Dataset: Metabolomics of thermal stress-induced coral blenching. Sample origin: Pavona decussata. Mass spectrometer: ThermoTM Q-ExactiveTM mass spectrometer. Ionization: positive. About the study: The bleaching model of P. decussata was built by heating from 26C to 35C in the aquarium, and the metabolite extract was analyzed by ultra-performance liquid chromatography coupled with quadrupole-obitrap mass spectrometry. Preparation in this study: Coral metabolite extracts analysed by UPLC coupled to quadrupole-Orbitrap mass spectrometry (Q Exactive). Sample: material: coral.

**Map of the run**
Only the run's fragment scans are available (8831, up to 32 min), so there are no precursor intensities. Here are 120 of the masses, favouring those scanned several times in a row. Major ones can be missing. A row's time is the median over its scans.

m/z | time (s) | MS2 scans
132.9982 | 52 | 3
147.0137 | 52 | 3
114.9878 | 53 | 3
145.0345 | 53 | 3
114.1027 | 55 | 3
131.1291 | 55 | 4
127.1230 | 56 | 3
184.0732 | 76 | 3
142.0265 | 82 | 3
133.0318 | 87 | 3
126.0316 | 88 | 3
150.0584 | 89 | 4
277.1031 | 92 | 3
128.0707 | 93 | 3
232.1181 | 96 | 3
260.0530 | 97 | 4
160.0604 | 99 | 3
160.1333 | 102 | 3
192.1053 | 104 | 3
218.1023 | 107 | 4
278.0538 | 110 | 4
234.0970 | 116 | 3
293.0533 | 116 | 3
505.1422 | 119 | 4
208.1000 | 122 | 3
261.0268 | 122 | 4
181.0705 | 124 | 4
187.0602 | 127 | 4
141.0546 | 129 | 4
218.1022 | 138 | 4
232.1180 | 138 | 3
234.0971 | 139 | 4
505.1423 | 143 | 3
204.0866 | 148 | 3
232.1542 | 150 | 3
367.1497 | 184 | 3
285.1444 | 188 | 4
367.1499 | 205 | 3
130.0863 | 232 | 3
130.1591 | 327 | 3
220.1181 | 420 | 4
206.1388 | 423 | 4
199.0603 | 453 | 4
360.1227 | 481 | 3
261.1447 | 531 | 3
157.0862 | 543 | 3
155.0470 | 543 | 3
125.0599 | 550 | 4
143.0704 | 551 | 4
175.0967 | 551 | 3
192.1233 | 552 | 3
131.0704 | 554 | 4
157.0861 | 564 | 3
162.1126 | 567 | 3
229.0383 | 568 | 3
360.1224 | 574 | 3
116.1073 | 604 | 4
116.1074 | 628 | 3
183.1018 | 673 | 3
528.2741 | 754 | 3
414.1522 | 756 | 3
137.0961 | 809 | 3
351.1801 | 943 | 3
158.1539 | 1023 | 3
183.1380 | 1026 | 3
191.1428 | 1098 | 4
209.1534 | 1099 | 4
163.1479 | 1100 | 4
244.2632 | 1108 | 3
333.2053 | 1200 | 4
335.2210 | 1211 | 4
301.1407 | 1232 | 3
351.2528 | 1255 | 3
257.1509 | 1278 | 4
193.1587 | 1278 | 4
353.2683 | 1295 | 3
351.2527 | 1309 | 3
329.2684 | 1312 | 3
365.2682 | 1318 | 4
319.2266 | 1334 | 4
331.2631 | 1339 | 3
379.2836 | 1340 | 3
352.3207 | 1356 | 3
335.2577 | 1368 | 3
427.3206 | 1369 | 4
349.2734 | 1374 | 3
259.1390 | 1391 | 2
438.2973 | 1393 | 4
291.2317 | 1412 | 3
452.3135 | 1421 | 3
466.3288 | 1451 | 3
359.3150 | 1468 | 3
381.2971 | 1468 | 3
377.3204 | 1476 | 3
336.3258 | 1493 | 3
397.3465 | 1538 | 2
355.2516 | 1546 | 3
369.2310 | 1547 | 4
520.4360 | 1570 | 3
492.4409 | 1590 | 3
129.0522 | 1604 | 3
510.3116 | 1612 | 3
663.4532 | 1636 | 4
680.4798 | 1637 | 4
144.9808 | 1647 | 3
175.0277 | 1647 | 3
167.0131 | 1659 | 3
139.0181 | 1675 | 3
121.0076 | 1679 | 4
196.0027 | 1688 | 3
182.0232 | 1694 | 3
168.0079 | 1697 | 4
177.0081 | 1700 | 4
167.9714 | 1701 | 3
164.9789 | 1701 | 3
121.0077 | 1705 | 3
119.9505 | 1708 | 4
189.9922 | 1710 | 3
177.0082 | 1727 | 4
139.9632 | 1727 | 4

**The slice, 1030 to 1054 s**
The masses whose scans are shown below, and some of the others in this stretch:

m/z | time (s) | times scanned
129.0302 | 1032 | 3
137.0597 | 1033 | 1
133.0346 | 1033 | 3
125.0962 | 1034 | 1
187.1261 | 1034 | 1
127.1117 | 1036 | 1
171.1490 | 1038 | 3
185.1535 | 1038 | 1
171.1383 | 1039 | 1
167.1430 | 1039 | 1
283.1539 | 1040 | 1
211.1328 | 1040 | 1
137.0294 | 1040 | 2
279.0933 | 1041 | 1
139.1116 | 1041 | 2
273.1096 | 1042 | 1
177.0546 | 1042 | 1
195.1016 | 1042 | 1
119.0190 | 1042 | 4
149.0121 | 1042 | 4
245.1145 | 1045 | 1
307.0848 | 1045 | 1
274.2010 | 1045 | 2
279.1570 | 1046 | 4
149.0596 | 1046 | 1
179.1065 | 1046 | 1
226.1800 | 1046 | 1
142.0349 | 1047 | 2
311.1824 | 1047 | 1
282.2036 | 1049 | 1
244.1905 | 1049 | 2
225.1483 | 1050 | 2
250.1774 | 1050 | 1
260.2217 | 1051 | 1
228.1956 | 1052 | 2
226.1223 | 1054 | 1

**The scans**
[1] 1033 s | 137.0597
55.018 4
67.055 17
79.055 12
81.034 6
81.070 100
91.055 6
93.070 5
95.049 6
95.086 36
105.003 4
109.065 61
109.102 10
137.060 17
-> Ion formula C8H9O2+; adduct and structure open. Estimated probability 1.00.
Peaks: 55.018: C3H3O+; 67.055: C5H7+; 79.055: C6H7+; 81.034: C5H5O+; 81.070: C6H9+; 91.055: C7H7+; 93.070: C7H9+; 95.049: C6H7O+; 109.065: C7H9O+; 137.060: C8H9O2+ (precursor)

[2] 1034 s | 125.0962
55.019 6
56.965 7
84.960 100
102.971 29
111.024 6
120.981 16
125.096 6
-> C8H13O+; most likely C8H12O as [M+H]+. No structure assigned. Some main peaks are unassigned, so the spectrum may be mixed.

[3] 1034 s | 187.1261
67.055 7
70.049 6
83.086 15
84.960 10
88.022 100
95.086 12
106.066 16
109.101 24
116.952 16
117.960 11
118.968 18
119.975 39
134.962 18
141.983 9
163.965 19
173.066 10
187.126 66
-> Tentative composition C9H19N2S+. Estimated probability 0.66.
Peaks: 67.055: C5H7+; 83.086: C6H11+; 88.022: C3H6NS+; 95.086: C7H11+; 109.101: C8H13+; 187.126: C9H19N2S+ (precursor)
Chance of each structure for C9H18N2S [M+H]+: 3-cyclohexyl-1,1-dimethylthiourea, CN(C)C(=S)NC1CCCCC1 0.33; not listed 0.67

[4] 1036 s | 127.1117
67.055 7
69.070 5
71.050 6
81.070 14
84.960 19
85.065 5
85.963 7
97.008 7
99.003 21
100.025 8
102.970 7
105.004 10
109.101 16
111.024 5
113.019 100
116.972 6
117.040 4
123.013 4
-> C8H15O+; most likely C8H14O as [M+H]+. No structure assigned. Some main peaks are unassigned, so the spectrum may be mixed.

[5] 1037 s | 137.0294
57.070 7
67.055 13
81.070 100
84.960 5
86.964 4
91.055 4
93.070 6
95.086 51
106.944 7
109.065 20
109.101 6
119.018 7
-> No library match. No confident formula.

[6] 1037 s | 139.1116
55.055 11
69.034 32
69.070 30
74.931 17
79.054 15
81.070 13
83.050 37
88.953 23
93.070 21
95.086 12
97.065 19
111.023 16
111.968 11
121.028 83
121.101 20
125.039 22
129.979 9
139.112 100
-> Ion formula C9H15O+; adduct and structure open. Estimated probability 1.00.
Peaks: 55.055: C4H7+; 69.034: C4H5O+; 69.070: C5H9+; 79.054: C6H7+; 81.070: C6H9+; 83.050: C5H7O+; 93.070: C7H9+; 95.086: C7H11+; 97.065: C6H9O+; 121.101: C9H13+; 139.112: C9H15O+ (precursor)

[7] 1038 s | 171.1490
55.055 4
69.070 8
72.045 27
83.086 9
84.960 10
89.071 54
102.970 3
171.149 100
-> [M+H]+ of C9H18N2O; best candidate, uncertain: 3-Cyclohexyl-1,1-dimethylurea, CN(C)C(=O)NC1CCCCC1. Estimated probability 0.62.
Peaks: 55.055: C4H7+; 69.070: C5H9+; 72.045: C3H6NO+; 83.086: C6H11+; 89.071: C3H9N2O+; 171.149: C9H19N2O+ (precursor)
Chance of each structure for C9H18N2O [M+H]+: 3-Cyclohexyl-1,1-dimethylurea, CN(C)C(=O)NC1CCCCC1 0.62; not listed 0.38

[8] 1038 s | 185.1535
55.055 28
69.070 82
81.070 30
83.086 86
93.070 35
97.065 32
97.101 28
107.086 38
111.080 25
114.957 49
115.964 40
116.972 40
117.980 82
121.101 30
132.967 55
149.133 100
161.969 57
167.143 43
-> C11H21O2+; most likely C11H20O2 as [M+H]+. No structure assigned. Estimated probability 0.93.
Peaks: 55.055: C4H7+; 69.070: C5H9+; 81.070: C6H9+; 83.086: C6H11+; 93.070: C7H9+; 97.065: C6H9O+; 97.101: C7H13+; 107.086: C8H11+; 111.080: C7H11O+; 121.101: C9H13+; 149.133: C11H17+; 167.143: C11H19O+

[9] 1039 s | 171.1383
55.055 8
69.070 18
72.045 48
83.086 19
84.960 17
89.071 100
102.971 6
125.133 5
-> C10H19O2+; most likely C10H18O2 as [M+H]+. No structure assigned.

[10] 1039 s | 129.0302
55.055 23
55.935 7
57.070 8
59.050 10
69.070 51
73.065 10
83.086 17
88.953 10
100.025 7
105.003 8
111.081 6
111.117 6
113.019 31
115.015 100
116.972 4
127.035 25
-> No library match. No confident formula.

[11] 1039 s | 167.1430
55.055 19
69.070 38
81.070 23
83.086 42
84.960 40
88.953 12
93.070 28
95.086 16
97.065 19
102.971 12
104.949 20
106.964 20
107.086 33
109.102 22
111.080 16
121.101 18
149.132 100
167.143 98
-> Comes out with scan 8, and together they fit one molecule, C11H20O2, as [M+H]+ there and [M+H-H2O]+ here. That would make the ion C11H19O+.
Peaks: 55.055: C4H7+; 69.070: C5H9+; 81.070: C6H9+; 83.086: C6H11+; 93.070: C7H9+; 95.086: C7H11+; 97.065: C6H9O+; 107.086: C8H11+; 109.102: C8H13+; 111.080: C7H11O+; 121.101: C9H13+; 149.132: C11H17+; 167.143: C11H19O+ (precursor)

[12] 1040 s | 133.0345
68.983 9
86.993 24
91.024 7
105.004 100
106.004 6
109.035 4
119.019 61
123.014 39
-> Likely magnesium adduct ion: MgC3H9O4+. Estimated probability 0.97.

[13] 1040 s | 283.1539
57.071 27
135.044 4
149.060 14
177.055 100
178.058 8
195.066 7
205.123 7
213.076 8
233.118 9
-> Tentative composition C15H23O5+. Some main peaks are unassigned, so the spectrum may be mixed.

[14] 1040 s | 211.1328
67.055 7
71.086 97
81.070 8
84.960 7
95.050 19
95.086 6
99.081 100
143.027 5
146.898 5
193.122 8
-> Ion formula C12H19O3+; adduct and structure open. Estimated probability 1.00.
Peaks: 67.055: C5H7+; 71.086: C5H11+; 81.070: C6H9+; 95.050: C6H7O+; 95.086: C7H11+; 99.081: C6H11O+; 193.122: C12H17O2+

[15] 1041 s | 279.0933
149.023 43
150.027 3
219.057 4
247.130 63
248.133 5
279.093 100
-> Tentative composition C18H16OP+. The call may need more than this one scan.

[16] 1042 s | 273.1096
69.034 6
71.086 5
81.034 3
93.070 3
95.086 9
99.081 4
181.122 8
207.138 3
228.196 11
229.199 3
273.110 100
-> Tentative composition C14H18NaO4+. Another ion of the same compound would help confirm this. Estimated probability 0.58.
Peaks: 69.034: C4H5O+; 71.086: C5H11+; 81.034: C5H5O+; 93.070: C7H9+; 95.086: C7H11+; 99.081: C6H11O+; 181.122: C11H17O2+; 273.110: C14H18NaO4+ (precursor)

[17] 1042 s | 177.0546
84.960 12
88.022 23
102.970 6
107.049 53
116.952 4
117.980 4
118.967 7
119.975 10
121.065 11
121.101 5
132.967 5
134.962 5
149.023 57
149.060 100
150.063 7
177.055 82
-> Ion formula C10H9O3+; adduct and structure open. Estimated probability 0.99.
Peaks: 107.049: C7H7O+; 121.065: C8H9O+; 149.023: C8H5O3+; 149.060: C9H9O2+; 177.055: C10H9O3+ (precursor)

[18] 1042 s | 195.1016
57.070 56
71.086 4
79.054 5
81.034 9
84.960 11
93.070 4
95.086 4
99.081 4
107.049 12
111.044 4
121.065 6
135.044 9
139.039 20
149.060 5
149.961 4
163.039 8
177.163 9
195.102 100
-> C11H15O3+; most likely C11H14O3 as [M+H]+. No structure assigned. Estimated probability 0.96.
Peaks: 57.070: C4H9+; 71.086: C5H11+; 79.054: C6H7+; 81.034: C5H5O+; 93.070: C7H9+; 95.086: C7H11+; 99.081: C6H11O+; 107.049: C7H7O+; 111.044: C6H7O2+; 121.065: C8H9O+; 135.044: C8H7O2+; 139.039: C7H7O3+; 149.060: C9H9O2+; 195.102: C11H15O3+ (precursor)

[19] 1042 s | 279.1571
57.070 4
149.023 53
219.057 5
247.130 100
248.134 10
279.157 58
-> Tentative composition C14H24NaO4+. Estimated probability 0.66.
Peaks: 57.070: C4H9+; 247.130: C13H20NaO3+; 279.157: C14H24NaO4+ (precursor)

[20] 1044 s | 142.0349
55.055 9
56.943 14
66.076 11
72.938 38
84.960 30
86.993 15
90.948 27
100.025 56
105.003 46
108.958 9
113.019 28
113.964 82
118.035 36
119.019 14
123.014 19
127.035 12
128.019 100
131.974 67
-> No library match. No confident formula. Losses from the precursor: C2H2O to 100.025.

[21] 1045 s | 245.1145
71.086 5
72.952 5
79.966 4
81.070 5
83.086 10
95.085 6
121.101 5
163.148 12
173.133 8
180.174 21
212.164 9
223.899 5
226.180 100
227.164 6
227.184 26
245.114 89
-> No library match. No confident formula. By mass alone: 173.133 C13H17+, 95.085 C7H11+, 83.086 C6H11+.

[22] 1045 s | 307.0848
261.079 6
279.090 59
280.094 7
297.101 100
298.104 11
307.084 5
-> Reads as metal adduct ion. Estimated probability 0.66.

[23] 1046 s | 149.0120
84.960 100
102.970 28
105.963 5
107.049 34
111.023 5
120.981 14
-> Likely calcium adduct ion: CaC3H9O4+. Estimated probability 0.72.

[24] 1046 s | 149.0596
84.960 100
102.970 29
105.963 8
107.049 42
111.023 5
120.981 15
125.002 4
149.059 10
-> Ion formula C9H9O2+; adduct and structure open. Some main peaks are unassigned, so the spectrum may be mixed.

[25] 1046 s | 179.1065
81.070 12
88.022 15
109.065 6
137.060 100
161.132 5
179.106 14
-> C11H15O2+; most likely C11H14O2 as [M+H]+. No structure assigned. Estimated probability 0.89.
Peaks: 81.070: C6H9+; 109.065: C7H9O+; 137.060: C8H9O2+; 179.106: C11H15O2+ (precursor)

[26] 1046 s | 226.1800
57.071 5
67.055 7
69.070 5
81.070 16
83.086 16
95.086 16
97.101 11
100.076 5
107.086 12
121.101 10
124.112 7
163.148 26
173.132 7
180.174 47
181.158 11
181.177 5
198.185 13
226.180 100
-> Ion formula C13H24NO2+; adduct and structure open. Estimated probability 1.00.
Peaks: 57.071: C4H9+; 67.055: C5H7+; 69.070: C5H9+; 81.070: C6H9+; 83.086: C6H11+; 95.086: C7H11+; 97.101: C7H13+; 100.076: C5H10NO+; 107.086: C8H11+; 121.101: C9H13+; 124.112: C8H14N+; 163.148: C12H19+; 173.132: C13H17+; 180.174: C12H22N+; 181.158: C12H21O+; 198.185: C12H24NO+; 226.180: C13H24NO2+ (precursor)

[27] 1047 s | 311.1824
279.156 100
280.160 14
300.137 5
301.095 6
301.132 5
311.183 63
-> Tentative composition C15H28NaO5+. Estimated probability 0.72.
Peaks: 279.156: C14H24NaO4+; 311.183: C15H28NaO5+ (precursor)

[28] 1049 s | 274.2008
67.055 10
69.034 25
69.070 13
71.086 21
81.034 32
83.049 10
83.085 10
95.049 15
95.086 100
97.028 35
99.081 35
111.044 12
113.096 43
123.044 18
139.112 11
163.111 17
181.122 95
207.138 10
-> C14H28NO4+; most likely C14H24O4 as [M+NH4]+. No structure assigned. Estimated probability 0.81.
Peaks: 67.055: C5H7+; 69.034: C4H5O+; 69.070: C5H9+; 71.086: C5H11+; 81.034: C5H5O+; 83.049: C5H7O+; 83.085: C6H11+; 95.049: C6H7O+; 95.086: C7H11+; 97.028: C5H5O2+; 99.081: C6H11O+; 111.044: C6H7O2+; 113.096: C7H13O+; 123.044: C7H7O2+; 139.112: C9H15O+; 163.111: C11H15O+; 181.122: C11H17O2+; 207.138: C13H19O2+

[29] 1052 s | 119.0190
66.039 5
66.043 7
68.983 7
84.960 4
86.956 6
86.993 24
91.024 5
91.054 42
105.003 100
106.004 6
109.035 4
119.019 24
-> Likely magnesium adduct ion: MgC2H7O4+. Estimated probability 0.97.

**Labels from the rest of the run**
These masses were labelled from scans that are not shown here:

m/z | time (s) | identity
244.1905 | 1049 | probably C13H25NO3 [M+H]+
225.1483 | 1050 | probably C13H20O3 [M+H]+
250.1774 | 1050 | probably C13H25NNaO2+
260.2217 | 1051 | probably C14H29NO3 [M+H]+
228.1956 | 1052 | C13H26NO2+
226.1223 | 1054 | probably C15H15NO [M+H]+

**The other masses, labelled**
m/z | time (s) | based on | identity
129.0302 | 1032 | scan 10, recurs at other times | not assigned (perhaps background, or a peak's tail)
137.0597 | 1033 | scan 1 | C8H9O2+
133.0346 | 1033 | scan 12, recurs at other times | probably a magnesium adduct ion (perhaps background, or a peak's tail)
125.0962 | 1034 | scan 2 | probably C8H12O [M+H]+ (the spectrum may be mixed)
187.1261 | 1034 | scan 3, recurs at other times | tentatively C9H19N2S+ (perhaps background, or a peak's tail)
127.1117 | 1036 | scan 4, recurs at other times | probably C8H14O [M+H]+ (the spectrum may be mixed) (perhaps background, or a peak's tail)
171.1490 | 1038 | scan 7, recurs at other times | tentatively 3-Cyclohexyl-1,1-dimethylurea, C9H18N2O [M+H]+ (perhaps background, or a peak's tail)
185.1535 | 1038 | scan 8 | probably C11H20O2 [M+H]+
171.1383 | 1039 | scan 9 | probably C10H18O2 [M+H]+
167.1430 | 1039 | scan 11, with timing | probably [M+H-H2O]+ of the molecule that gives 185.1535 (C11H20O2)
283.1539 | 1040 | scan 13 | tentatively C15H23O5+ (the spectrum may be mixed)
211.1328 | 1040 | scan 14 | C12H19O3+
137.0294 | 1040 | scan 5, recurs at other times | not assigned (perhaps background, or a peak's tail)
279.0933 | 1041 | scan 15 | tentatively C18H16OP+
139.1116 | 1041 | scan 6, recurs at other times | C9H15O+ (perhaps background, or a peak's tail)
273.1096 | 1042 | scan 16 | tentatively C14H18NaO4+
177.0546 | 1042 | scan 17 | C10H9O3+
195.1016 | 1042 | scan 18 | probably C11H14O3 [M+H]+
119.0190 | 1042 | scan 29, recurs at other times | probably a magnesium adduct ion (perhaps background, or a peak's tail)
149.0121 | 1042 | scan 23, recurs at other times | probably a calcium adduct ion (perhaps background, or a peak's tail)
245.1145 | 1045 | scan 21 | not assigned
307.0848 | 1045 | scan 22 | probably a metal adduct ion
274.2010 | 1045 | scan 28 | probably C14H24O4 [M+NH4]+
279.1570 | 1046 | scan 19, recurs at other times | tentatively C14H24NaO4+ (perhaps background, or a peak's tail)
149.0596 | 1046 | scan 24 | probably C9H9O2+ (the spectrum may be mixed)
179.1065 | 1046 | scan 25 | probably C11H14O2 [M+H]+, in a PEG-type series, so probably a contaminant
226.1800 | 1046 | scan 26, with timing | probably [M+H-H2O]+ of the molecule that gives 244.1905 (C13H25NO3)
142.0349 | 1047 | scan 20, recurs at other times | not assigned (perhaps background, or a peak's tail)
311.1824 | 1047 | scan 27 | tentatively C15H28NaO5+
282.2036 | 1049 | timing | probably [M+Na]+ of the molecule that gives 260.2217 (C14H29NO3)

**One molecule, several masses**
- At 1038 s, 2 masses probably come from one molecule, C11H20O2: 185.1535 [M+H]+ and 167.1430 [M+H-H2O]+.
- At 1049 s, 2 masses probably come from one molecule, C13H25NO3: 244.1905 [M+H]+ and 226.1800 [M+H-H2O]+.
- At 1051 s, 2 masses probably come from one molecule, C14H29NO3: 260.2217 [M+H]+ and 282.2036 [M+Na]+.